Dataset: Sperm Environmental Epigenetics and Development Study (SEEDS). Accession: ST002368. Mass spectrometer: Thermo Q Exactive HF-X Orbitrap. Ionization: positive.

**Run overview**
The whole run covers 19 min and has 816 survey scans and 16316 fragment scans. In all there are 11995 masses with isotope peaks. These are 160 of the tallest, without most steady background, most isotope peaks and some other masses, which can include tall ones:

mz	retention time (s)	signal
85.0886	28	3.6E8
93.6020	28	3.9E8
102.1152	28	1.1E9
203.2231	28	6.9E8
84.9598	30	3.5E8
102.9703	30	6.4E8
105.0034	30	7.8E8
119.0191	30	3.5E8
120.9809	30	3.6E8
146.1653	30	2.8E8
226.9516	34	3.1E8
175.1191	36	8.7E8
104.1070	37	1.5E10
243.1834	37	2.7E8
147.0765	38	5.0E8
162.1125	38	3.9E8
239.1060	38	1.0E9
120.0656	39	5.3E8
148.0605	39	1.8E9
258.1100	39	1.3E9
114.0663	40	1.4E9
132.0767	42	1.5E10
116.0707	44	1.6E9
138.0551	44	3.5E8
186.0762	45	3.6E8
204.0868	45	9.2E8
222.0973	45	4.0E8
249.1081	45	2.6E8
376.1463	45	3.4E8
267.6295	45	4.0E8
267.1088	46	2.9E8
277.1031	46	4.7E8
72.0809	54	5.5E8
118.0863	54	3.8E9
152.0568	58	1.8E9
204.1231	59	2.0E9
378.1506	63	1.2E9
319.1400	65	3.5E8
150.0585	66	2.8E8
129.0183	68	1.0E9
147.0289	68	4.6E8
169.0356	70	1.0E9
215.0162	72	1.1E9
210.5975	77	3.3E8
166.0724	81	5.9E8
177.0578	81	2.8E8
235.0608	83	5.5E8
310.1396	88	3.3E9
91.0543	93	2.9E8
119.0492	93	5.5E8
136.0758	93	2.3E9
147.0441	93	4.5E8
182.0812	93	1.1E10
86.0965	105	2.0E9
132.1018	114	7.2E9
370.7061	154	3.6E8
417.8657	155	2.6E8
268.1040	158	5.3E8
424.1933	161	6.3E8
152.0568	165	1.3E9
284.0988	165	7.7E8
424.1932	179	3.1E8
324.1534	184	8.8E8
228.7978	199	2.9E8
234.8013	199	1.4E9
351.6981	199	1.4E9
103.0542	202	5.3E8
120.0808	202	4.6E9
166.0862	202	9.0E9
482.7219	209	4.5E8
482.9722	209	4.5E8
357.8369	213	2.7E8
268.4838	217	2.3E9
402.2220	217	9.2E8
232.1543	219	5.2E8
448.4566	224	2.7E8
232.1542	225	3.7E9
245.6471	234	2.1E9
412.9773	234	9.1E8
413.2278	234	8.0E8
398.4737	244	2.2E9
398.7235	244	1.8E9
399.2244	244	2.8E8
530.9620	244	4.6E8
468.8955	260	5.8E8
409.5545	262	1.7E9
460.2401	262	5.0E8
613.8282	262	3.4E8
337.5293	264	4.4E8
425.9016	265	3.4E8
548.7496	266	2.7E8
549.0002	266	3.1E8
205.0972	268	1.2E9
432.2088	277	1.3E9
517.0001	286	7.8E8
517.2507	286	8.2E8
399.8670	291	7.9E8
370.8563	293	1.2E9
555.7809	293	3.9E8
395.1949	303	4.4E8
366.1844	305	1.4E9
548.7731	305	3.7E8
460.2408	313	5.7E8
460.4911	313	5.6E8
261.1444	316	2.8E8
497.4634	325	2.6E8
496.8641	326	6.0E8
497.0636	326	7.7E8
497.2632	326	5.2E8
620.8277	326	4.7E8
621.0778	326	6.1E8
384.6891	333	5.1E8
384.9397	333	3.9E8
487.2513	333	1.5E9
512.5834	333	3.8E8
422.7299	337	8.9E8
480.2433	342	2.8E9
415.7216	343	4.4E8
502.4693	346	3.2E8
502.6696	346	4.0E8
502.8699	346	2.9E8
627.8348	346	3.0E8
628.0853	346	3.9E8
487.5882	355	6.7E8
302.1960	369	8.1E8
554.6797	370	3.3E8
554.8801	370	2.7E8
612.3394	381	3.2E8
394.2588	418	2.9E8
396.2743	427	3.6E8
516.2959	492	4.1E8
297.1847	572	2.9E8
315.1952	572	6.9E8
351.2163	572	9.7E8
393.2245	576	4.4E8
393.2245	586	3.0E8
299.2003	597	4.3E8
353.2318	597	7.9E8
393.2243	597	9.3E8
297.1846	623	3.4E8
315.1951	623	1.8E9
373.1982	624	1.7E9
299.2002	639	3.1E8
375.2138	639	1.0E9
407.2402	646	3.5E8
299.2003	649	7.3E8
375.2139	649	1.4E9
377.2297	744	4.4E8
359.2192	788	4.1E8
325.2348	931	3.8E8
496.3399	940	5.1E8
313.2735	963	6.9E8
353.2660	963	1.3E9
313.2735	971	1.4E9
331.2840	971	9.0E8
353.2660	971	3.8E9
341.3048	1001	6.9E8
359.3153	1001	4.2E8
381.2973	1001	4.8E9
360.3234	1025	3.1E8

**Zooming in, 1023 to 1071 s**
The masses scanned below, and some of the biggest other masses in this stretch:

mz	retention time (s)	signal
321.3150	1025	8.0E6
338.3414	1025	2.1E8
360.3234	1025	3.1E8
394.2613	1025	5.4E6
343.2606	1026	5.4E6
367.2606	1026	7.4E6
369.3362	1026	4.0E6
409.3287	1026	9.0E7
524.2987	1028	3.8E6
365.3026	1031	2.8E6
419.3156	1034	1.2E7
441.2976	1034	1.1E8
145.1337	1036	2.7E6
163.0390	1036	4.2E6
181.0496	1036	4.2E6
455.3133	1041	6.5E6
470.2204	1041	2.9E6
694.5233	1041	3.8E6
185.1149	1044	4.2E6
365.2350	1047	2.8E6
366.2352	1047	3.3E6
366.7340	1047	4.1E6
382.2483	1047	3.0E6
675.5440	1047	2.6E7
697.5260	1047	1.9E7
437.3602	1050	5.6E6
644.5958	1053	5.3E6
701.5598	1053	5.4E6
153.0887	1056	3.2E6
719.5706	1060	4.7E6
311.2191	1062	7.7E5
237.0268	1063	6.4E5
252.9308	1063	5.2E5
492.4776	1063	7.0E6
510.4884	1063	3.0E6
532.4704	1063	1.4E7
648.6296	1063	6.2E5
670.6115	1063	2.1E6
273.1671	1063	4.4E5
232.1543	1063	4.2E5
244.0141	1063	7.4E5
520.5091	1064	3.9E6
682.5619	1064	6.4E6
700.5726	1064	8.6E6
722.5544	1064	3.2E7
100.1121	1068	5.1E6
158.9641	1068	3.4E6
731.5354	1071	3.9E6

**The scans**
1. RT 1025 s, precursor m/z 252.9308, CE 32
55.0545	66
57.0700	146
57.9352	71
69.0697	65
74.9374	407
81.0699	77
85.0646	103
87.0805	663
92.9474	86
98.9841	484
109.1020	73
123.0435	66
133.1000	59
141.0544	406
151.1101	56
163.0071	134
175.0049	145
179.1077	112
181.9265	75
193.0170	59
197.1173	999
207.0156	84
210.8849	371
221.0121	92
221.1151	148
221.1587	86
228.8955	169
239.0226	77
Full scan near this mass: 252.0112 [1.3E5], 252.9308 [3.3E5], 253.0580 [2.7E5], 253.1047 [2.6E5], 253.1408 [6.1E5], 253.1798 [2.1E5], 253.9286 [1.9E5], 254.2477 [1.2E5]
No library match. No confident formula. Neutral losses: C3H6 to 210.8849. The spectrum may be mixed.

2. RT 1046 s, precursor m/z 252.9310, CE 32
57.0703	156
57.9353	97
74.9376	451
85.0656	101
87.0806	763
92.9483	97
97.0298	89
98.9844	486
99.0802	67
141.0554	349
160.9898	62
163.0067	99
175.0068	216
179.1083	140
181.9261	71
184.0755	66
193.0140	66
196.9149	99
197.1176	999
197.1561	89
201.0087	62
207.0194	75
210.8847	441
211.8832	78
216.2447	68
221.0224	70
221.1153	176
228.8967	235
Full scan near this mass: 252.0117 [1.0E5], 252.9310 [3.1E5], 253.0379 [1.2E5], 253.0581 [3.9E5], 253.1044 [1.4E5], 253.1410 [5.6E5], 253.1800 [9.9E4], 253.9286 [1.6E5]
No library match. No confident formula. Neutral losses: C3H6 to 210.8847. The spectrum may be mixed.

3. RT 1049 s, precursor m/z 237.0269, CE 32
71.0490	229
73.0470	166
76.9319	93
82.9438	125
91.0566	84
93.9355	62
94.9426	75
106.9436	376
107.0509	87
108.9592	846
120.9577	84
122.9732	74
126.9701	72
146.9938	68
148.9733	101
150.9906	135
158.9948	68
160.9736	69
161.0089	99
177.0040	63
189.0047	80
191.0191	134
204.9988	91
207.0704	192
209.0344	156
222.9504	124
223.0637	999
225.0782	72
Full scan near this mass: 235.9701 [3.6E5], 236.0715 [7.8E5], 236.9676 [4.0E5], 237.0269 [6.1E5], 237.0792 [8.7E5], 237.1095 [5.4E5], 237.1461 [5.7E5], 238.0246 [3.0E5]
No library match. No confident formula. Low-mass fragments fit 71.0490 C4H7O+. The spectrum may be mixed.

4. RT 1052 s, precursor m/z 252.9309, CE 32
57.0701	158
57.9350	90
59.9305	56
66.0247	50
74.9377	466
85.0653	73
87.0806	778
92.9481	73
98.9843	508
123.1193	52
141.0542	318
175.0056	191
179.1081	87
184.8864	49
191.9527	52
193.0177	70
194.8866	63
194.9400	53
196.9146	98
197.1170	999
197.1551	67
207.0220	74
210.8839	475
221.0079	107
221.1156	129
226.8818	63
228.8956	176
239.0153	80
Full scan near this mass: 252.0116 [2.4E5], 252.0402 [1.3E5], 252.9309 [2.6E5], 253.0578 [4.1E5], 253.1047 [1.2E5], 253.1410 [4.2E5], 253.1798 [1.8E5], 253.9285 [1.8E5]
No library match. No confident formula. Neutral losses: C3H6 to 210.8839. The spectrum may be mixed.

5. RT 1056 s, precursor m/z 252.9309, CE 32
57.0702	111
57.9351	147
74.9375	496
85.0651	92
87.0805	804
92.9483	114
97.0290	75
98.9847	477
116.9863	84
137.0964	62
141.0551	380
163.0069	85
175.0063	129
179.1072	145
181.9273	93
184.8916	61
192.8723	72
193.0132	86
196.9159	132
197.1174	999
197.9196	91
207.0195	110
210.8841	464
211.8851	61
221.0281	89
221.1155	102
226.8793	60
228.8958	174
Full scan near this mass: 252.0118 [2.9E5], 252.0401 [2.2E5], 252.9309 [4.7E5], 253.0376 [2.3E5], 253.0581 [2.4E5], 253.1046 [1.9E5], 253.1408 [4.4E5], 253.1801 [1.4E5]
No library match. No confident formula. Neutral losses: C3H6 to 210.8841. The spectrum may be mixed.

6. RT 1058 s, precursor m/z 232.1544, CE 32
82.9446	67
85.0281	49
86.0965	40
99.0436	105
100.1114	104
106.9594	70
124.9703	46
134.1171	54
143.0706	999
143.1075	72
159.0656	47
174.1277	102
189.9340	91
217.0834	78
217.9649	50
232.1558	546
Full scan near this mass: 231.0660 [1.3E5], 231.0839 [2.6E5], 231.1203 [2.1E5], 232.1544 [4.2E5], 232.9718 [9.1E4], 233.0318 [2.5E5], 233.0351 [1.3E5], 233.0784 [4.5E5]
Best ion formula, uncertain: C11H22NO4+. Estimated probability 0.68.
Peak formulas, by exact mass: m/z 232.1558 precursor | m/z 159.0656 C7H11O4+ | m/z 143.1075 C8H15O2+ | m/z 143.0706 C7H11O3+ | m/z 134.1171 C6H16NO2+ | m/z 100.1114 C6H14N+ | m/z 99.0436 C5H7O2+ | m/z 86.0965 C5H12N+ | m/z 85.0281 C4H5O2+

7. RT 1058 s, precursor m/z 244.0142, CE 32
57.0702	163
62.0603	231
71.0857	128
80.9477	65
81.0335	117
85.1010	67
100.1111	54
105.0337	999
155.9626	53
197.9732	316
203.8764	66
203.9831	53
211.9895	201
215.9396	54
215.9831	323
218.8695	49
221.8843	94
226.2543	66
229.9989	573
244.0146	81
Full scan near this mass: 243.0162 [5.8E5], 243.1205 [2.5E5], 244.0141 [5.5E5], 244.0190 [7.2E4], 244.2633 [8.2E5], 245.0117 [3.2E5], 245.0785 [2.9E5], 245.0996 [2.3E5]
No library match. No confident formula. Neutral losses: C2H4 to 215.9831, C2H6O to 197.9732. Low-mass fragments fit 62.0603 C2H8NO+. The spectrum may be mixed.

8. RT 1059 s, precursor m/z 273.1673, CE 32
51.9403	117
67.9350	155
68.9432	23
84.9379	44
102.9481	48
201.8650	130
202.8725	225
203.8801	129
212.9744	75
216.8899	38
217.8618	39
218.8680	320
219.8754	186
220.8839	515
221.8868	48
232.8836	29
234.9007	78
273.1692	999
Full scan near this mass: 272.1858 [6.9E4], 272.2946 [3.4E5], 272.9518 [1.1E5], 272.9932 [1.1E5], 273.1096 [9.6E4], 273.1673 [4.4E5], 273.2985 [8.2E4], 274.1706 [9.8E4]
Reads as inorganic or metal-containing ion. Estimated probability 0.80.

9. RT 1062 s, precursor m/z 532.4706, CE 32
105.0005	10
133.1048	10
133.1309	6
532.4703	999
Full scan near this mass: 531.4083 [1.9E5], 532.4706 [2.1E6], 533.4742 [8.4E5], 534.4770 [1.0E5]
The ion is C32H63NNaO3+. This ion alone may not settle the call.

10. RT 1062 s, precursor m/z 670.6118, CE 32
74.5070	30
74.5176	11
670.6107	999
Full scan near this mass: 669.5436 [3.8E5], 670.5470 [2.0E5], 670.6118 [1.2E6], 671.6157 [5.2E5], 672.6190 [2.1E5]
The ion is C42H81NNaO3+. This ion alone may not settle the call.

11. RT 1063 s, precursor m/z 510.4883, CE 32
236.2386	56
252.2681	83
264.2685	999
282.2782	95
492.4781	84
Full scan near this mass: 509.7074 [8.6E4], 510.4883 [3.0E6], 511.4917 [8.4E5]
Lipid: Cer 18:1;O2/14:0 (C32H63NO3, [M+H]+). Double-bond positions are not determined.
Peak formulas, by exact mass: m/z 492.4781 C32H62NO2+ | m/z 264.2685 C18H34N+ | m/z 252.2681 C17H34N+

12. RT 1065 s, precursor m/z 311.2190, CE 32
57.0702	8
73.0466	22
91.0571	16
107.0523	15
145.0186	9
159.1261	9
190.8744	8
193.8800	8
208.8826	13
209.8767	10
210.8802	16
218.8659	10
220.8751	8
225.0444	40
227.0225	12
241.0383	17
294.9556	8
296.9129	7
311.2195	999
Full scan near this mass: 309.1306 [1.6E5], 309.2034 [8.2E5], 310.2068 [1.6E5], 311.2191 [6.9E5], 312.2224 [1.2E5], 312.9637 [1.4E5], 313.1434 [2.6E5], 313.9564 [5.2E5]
Probably not a sample metabolite as such: magnesium adduct ion, MgC18H32ONa+. Estimated probability 0.97.

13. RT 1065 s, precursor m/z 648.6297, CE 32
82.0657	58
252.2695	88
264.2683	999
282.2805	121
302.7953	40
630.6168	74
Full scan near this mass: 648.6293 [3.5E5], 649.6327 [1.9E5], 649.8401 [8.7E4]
Fragments are those of a ceramide. Mass fits Cer 18:1;O2/24:1, C42H81NO3, as [M+H]+.
Peak formulas, by exact mass: m/z 630.6168 C42H80NO2+ | m/z 264.2683 C18H34N+ | m/z 252.2695 C17H34N+ | m/z 82.0657 C5H8N+

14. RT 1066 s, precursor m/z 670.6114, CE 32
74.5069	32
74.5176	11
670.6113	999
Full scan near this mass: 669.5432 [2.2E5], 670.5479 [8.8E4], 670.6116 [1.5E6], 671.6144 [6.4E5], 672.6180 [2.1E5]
Comes out with scan 13, and the two masses fit one molecule, C42H81NO3, as [M+H]+ there and [M+Na]+ here. The ion is then C42H81NNaO3+.

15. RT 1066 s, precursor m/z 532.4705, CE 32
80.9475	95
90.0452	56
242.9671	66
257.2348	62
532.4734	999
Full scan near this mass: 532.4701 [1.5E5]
Elutes with scan 11, and the two masses fit one molecule, C32H63NO3, as [M+H]+ there and [M+Na]+ here. So this ion is probably C32H63NNaO3+.

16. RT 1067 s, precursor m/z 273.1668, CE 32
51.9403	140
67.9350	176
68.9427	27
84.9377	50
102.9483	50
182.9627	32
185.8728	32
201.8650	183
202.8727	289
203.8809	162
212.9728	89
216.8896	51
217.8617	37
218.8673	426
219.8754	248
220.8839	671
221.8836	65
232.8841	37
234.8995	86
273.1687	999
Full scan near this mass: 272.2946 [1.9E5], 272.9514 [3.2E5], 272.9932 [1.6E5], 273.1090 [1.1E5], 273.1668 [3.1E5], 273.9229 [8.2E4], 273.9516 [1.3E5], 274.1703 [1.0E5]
Reads as inorganic or metal-containing ion. Estimated probability 0.80. The spectrum may be mixed.

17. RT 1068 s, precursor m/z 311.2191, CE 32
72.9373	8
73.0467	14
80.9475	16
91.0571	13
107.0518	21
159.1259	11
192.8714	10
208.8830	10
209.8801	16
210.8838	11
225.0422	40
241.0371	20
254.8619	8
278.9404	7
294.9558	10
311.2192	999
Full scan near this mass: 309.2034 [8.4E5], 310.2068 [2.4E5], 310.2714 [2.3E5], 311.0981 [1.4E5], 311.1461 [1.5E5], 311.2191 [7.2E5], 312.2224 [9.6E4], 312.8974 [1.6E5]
Probably not a sample metabolite as such: magnesium adduct ion, MgC18H32ONa+. Estimated probability 0.97.

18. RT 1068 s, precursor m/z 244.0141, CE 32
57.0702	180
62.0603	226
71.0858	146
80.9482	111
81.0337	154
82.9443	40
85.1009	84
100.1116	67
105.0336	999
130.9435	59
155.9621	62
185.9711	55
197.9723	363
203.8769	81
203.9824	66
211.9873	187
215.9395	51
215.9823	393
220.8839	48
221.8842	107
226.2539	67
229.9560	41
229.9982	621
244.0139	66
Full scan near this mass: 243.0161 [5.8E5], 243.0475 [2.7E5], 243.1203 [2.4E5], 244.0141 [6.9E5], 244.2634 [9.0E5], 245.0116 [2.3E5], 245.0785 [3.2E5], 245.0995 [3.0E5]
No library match. No confident formula. Neutral losses: C2H4 to 215.9823, C2H6O to 197.9723. Low-mass fragments fit 81.0337 C5H5O+, 62.0603 C2H8NO+. The spectrum may be mixed.

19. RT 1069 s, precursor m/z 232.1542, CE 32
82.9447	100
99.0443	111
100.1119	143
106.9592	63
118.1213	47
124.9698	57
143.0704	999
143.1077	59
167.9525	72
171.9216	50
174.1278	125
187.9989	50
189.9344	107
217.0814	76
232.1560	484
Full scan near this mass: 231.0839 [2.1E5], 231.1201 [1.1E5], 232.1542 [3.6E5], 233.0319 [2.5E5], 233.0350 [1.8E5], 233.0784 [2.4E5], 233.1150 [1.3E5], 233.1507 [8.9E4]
Best ion formula, uncertain: C11H22NO4+. Estimated probability 0.68.
Peak formulas, by exact mass: m/z 232.1560 precursor | m/z 143.1077 C8H15O2+ | m/z 143.0704 C7H11O3+ | m/z 100.1119 C6H14N+ | m/z 99.0443 C5H7O2+

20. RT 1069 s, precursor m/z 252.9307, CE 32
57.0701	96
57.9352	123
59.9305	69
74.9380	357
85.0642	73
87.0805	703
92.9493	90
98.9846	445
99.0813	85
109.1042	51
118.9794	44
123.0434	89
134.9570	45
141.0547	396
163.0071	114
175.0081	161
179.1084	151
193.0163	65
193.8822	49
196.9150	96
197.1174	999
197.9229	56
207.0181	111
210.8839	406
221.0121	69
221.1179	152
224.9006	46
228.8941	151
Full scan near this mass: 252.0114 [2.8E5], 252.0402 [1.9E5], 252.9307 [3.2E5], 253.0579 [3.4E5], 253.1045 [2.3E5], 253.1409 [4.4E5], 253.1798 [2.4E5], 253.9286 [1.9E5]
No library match. No confident formula. Neutral losses: C3H6 to 210.8839. The spectrum may be mixed.

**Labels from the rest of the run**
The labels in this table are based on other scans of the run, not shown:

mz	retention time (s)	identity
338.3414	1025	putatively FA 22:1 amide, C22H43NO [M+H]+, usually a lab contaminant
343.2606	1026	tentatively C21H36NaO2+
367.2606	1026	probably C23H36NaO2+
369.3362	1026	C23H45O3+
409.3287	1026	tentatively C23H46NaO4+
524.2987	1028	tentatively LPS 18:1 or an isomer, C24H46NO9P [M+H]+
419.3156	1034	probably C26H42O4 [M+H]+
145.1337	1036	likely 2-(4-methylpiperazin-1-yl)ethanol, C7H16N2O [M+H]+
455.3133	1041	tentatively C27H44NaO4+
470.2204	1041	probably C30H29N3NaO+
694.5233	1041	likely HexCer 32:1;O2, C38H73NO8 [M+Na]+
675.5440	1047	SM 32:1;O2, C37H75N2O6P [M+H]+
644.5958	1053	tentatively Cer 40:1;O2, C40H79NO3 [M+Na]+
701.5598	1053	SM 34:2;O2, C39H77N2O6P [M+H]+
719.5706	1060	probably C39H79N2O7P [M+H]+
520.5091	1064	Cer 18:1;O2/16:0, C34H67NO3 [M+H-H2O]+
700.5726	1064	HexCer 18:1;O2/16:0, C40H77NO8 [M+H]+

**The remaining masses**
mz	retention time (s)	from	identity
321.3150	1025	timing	probably [M+H-NH3]+ of the molecule that gives 338.3414 (putatively FA 22:1 amide), usually a lab contaminant
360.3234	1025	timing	probably [M+Na]+ of the molecule that gives 338.3414 (putatively FA 22:1 amide), usually a lab contaminant
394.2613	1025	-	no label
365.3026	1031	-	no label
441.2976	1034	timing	probably [M+Na]+ of the molecule that gives 419.3156 (C26H42O4)
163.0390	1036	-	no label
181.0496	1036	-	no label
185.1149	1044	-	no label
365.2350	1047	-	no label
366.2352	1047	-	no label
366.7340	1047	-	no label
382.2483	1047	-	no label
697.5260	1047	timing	probably [M+Na]+ of the molecule that gives 675.5440 (SM 32:1;O2)
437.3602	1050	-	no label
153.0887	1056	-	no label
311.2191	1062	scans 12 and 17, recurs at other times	probably a magnesium adduct ion (perhaps background, or a peak's tail)
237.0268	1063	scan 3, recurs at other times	no label (perhaps background, or a peak's tail)
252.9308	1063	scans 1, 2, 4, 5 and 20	no label
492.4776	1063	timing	probably [M+H-H2O]+ of the molecule that gives 510.4884 (Cer 18:1;O2/14:0)
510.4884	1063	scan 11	Cer 18:1;O2/14:0, C32H63NO3 [M+H]+
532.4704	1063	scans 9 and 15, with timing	probably [M+Na]+ of the molecule that gives 510.4884 (Cer 18:1;O2/14:0)
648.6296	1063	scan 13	Cer 18:1;O2/24:1, C42H81NO3 [M+H]+
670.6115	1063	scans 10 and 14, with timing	probably [M+Na]+ of the molecule that gives 648.6296 (Cer 18:1;O2/24:1)
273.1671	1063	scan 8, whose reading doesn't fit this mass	no label
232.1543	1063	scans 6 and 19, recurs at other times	tentatively C11H22NO4+ (perhaps background, or a peak's tail)
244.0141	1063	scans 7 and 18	no label
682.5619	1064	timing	probably [M+H-H2O]+ of the molecule that gives 700.5726 (HexCer 18:1;O2/16:0)
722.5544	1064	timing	probably [M+Na]+ of the molecule that gives 700.5726 (HexCer 18:1;O2/16:0)
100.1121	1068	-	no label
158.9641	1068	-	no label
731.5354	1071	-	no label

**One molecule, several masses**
- At 1025 s, 3 masses probably come from one molecule, putatively FA 22:1 amide (C22H43NO), usually a lab contaminant: 338.3414 [M+H]+, 360.3234 [M+Na]+ and 321.3150 [M+H-NH3]+.
- At 1034 s, 2 masses probably come from one molecule, C26H42O4: 419.3156 [M+H]+ and 441.2976 [M+Na]+.
- At 1047 s, 2 masses probably come from one molecule, SM 32:1;O2 (C37H75N2O6P): 675.5440 [M+H]+ and 697.5260 [M+Na]+.
- At 1063 s, 3 masses probably come from one molecule, Cer 18:1;O2/14:0 (C32H63NO3): 510.4884 [M+H]+, 532.4704 [M+Na]+ and 492.4776 [M+H-H2O]+.
- At 1063 s, 2 masses probably come from one molecule, Cer 18:1;O2/24:1 (C42H81NO3): 648.6296 [M+H]+ and 670.6115 [M+Na]+.
- At 1064 s, 3 masses probably come from one molecule, HexCer 18:1;O2/16:0 (C40H77NO8): 700.5726 [M+H]+, 722.5544 [M+Na]+ and 682.5619 [M+H-H2O]+.